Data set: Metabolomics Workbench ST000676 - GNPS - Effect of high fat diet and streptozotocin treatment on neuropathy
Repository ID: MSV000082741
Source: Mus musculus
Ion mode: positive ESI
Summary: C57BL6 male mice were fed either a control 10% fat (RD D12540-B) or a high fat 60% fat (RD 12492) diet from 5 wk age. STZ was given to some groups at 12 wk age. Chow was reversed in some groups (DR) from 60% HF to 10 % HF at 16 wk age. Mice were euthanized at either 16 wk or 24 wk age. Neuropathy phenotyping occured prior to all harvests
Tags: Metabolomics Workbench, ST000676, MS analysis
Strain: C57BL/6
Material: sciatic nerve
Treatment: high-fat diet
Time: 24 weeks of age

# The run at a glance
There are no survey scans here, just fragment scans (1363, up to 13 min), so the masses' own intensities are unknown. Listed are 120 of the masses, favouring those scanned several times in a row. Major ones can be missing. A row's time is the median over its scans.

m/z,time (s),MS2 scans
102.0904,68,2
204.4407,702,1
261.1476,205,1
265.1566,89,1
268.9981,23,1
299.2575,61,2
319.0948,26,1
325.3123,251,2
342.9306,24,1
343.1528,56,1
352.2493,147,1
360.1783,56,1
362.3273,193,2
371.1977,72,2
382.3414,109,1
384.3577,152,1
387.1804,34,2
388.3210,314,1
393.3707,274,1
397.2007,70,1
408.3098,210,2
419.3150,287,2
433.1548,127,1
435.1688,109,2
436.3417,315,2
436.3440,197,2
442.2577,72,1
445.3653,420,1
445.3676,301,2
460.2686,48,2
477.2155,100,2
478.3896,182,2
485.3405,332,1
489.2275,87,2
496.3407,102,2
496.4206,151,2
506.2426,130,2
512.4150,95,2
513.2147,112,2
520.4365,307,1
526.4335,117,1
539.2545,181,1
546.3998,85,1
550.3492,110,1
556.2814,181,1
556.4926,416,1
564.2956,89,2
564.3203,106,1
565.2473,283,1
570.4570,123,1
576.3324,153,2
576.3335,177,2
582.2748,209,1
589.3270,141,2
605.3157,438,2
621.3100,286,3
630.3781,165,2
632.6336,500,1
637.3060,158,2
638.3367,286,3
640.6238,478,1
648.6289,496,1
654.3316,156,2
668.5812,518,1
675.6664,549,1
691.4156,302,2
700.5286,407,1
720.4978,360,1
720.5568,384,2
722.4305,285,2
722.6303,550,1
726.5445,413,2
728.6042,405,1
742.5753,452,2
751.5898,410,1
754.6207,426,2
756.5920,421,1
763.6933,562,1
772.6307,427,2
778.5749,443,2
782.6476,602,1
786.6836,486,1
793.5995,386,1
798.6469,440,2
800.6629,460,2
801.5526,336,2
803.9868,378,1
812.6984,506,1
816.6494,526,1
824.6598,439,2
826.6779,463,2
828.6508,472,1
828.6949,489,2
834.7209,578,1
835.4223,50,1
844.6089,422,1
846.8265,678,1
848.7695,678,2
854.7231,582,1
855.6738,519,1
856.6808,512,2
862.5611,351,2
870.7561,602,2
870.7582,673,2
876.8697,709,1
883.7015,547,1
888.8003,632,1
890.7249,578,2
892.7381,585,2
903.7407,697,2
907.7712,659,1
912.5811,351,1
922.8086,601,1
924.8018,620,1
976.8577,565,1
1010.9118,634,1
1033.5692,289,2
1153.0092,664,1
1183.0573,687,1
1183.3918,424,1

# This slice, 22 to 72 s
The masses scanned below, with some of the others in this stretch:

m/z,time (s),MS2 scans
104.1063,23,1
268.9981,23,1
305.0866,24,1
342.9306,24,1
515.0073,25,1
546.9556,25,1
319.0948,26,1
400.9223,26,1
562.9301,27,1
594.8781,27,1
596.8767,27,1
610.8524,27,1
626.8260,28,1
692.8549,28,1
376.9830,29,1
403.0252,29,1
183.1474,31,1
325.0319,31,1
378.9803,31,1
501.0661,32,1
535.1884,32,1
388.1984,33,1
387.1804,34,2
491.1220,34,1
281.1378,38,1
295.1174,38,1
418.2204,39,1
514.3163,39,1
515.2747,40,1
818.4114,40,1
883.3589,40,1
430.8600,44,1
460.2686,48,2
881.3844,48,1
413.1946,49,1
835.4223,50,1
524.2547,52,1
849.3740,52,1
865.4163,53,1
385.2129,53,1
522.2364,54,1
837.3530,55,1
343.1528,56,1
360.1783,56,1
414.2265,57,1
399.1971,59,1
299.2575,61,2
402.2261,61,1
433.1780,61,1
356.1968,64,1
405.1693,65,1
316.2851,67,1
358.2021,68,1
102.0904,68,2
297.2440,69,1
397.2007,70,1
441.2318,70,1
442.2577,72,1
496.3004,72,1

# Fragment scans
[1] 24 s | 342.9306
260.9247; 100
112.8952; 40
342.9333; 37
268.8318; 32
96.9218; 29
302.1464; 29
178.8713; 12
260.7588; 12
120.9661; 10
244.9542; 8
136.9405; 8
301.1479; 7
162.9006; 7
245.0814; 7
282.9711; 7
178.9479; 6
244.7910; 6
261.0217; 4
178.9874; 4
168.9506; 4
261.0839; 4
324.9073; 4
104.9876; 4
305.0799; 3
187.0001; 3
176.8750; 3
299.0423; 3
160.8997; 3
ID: Likely inorganic or metal-containing ion. (p = 0.80)

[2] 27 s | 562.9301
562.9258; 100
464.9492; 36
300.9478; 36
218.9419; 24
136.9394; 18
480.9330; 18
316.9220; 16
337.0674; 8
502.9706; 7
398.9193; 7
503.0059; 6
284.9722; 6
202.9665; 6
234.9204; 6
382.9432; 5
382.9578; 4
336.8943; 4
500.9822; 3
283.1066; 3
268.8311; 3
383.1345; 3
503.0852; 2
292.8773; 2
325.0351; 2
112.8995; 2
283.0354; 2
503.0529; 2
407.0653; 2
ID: Likely inorganic or metal-containing ion. (p = 0.80)

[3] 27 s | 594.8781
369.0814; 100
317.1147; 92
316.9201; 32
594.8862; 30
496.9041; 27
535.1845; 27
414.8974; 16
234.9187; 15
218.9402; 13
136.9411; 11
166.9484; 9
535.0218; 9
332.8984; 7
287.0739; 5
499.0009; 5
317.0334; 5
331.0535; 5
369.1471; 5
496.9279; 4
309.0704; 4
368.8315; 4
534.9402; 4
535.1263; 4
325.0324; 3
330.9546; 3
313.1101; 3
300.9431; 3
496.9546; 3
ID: Likely inorganic or metal-containing ion. A better scan would help confirm this. (p = 0.78)

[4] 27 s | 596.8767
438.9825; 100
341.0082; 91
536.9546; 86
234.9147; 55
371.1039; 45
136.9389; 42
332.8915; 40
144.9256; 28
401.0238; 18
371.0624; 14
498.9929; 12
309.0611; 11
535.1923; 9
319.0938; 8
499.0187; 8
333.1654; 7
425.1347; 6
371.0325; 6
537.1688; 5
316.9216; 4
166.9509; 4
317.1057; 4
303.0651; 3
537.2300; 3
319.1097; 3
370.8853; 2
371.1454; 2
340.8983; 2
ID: Likely inorganic or metal-containing ion. (p = 0.80)

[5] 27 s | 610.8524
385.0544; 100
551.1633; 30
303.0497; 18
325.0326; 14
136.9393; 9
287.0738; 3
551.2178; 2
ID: Likely inorganic or metal-containing ion. A better scan would help confirm this. (p = 0.69)

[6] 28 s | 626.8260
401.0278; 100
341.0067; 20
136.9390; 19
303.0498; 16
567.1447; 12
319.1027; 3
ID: Likely inorganic or metal-containing ion. A better scan would help confirm this. (p = 0.70)

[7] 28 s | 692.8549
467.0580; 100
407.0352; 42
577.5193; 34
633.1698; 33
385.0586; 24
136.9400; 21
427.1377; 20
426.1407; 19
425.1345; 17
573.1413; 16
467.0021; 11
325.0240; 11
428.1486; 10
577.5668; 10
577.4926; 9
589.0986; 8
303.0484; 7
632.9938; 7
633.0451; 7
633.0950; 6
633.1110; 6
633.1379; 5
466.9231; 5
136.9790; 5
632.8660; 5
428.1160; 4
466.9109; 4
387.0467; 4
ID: Likely inorganic or metal-containing ion. A better scan would help confirm this. (p = 0.78)

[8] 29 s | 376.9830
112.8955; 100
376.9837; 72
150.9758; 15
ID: Likely inorganic or metal-containing ion. A better scan would help confirm this. (p = 0.64)

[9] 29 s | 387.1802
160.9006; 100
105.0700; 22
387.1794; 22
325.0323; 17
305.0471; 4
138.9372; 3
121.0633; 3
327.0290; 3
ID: Ion formula probably C22H27O6+. Much of the strong signal is not assigned to this ion.

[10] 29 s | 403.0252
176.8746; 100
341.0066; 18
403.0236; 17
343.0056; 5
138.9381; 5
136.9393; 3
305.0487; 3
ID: Likely inorganic or metal-containing ion. (p = 0.80)

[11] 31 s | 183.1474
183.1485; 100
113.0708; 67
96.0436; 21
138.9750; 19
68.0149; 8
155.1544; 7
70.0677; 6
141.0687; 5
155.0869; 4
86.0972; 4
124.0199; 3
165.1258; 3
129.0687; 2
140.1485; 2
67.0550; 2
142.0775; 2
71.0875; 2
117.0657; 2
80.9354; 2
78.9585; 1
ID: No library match. Formula: undetermined. By mass alone: 155.1544 C9H19N2+, 113.0708 C5H9N2O+.

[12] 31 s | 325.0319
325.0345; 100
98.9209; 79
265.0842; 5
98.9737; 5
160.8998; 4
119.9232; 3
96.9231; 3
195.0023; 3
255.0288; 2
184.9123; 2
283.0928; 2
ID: Likely inorganic or metal-containing ion. (p = 0.65)

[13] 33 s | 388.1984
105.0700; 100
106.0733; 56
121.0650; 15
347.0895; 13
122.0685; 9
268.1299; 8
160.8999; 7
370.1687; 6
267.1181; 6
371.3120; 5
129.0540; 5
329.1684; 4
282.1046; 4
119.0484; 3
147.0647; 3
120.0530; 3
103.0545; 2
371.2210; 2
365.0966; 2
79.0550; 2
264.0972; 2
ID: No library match. Formula: undetermined. By mass alone: 121.0650 C8H9O+, 105.0700 C8H9+.

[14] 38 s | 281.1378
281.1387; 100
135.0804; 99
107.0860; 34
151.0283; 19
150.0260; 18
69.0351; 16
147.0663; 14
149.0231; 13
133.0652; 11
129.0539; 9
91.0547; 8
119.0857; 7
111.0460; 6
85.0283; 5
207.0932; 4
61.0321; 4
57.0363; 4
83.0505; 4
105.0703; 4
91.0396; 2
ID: Fragments: 149.0231 C8H5O3+, 135.0804 C9H11O+, 133.0652 C9H9O+, 129.0539 C6H9O3+, 107.0860 C8H11+, 91.0547 C7H7+. Ion C15H21O5+, likely [M+H]+ of C15H20O5; structure open. (p = 0.75)

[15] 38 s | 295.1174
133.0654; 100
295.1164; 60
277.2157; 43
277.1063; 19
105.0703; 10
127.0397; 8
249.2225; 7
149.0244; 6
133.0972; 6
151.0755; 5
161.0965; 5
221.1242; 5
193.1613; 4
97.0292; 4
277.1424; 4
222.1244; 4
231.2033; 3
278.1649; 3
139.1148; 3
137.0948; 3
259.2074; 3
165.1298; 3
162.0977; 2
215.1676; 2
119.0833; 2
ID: Ion formula C15H19O6+; adduct and structure open. A better scan would help confirm this. (p = 0.94)

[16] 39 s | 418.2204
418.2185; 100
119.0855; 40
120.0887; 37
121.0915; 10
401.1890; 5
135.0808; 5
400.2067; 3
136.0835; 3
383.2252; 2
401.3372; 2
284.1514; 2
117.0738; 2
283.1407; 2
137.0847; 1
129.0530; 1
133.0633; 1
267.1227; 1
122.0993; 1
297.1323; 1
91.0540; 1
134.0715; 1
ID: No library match. Formula: undetermined. By mass alone: 135.0808 C9H11O+, 119.0855 C9H11+.

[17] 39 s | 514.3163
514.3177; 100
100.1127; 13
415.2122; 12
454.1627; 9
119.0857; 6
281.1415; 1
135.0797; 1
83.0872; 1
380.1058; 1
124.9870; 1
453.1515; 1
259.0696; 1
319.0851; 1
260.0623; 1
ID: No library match. Formula: undetermined. By mass alone: 119.0857 C9H11+, 100.1127 C6H14N+.

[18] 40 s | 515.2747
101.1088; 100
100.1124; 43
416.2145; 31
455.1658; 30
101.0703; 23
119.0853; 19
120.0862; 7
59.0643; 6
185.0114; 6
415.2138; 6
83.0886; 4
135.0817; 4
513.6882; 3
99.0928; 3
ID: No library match. Formula: undetermined. By mass alone: 119.0853 C9H11+, 101.0703 C4H9N2O+, 100.1124 C6H14N+.

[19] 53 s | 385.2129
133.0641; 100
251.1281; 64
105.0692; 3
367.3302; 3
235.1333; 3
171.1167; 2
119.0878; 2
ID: Fragments: 251.1281 C14H19O4+, 133.0641 C9H9O+. Ion formula C22H29N2O4+; adduct and structure open. (p = 0.94)

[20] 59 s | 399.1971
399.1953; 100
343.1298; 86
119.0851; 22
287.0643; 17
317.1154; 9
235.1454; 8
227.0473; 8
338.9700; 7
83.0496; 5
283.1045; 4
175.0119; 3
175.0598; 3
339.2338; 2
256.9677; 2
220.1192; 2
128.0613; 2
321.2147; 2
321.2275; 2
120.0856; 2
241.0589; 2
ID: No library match. Formula: undetermined. By mass alone: 119.0851 C9H11+, 83.0496 C5H7O+.

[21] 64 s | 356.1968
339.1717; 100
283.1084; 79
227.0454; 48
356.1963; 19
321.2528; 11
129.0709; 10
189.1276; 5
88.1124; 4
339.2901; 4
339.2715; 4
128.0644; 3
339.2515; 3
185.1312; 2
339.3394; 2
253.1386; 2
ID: Ion C20H26N3O3+; neutral C20H25N3O3, RDBE 10; structure open.

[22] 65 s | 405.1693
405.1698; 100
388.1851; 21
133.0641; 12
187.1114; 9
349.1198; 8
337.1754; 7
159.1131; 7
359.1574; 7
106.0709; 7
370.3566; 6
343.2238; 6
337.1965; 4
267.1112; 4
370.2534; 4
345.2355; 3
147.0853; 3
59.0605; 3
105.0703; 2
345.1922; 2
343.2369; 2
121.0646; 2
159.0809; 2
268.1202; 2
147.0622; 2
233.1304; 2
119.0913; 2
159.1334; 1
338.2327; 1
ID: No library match. Formula: undetermined. By mass alone: 105.0703 C8H9+, 59.0605 C2H7N2+.

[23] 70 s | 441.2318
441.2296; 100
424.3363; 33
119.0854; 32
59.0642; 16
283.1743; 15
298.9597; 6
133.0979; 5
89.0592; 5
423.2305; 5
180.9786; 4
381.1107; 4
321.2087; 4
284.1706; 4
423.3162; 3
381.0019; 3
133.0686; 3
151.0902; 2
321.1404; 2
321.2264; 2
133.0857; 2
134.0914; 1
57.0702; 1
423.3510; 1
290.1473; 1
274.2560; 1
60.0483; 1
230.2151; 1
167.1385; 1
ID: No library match. Formula: undetermined. By mass alone: 119.0854 C9H11+, 89.0592 C4H9O2+. Possible markers: 89.0592 (polyethylene glycol unit).

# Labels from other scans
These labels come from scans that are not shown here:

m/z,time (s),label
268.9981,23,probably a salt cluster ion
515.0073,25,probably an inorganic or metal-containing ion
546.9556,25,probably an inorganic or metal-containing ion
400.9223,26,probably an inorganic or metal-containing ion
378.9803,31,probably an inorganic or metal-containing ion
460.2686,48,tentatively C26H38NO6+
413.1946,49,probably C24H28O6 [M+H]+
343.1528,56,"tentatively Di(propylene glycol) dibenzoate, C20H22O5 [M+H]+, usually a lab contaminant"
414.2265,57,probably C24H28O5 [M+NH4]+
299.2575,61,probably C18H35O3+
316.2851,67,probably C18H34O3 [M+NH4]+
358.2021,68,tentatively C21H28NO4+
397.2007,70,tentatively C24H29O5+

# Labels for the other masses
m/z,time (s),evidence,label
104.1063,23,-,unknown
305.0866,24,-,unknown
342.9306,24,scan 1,probably an inorganic or metal-containing ion
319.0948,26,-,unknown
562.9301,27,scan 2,probably an inorganic or metal-containing ion
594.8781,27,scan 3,probably an inorganic or metal-containing ion
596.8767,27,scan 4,probably an inorganic or metal-containing ion
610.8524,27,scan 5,probably an inorganic or metal-containing ion
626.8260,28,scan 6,probably an inorganic or metal-containing ion
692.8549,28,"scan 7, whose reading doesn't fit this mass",unknown
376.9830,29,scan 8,probably an inorganic or metal-containing ion
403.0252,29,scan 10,probably an inorganic or metal-containing ion
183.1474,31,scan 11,unknown
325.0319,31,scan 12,probably an inorganic or metal-containing ion
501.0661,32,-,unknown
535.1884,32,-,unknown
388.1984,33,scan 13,unknown
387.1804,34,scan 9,tentatively C22H27O6+ (the spectrum may be mixed)
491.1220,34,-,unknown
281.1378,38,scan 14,probably C15H20O5 [M+H]+
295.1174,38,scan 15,probably C15H19O6+
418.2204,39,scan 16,unknown
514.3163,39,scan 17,unknown
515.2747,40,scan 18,unknown
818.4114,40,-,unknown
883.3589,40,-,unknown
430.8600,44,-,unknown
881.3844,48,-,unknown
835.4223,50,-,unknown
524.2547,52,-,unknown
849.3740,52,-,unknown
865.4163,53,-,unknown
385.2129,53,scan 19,C22H29N2O4+
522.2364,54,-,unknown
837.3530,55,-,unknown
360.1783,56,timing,"probably [M+NH4]+ of the molecule that gives 343.1528 (tentatively Di(propylene glycol) dibenzoate), usually a lab contaminant"
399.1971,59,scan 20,unknown
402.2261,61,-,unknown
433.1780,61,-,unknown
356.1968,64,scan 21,C20H26N3O3+
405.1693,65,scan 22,unknown
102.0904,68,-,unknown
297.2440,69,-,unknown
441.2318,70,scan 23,unknown
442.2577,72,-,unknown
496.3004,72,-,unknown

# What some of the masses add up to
- At 56 s, 2 masses probably come from one molecule, tentatively Di(propylene glycol) dibenzoate (C20H22O5), usually a lab contaminant: 343.1528 [M+H]+ and 360.1783 [M+NH4]+.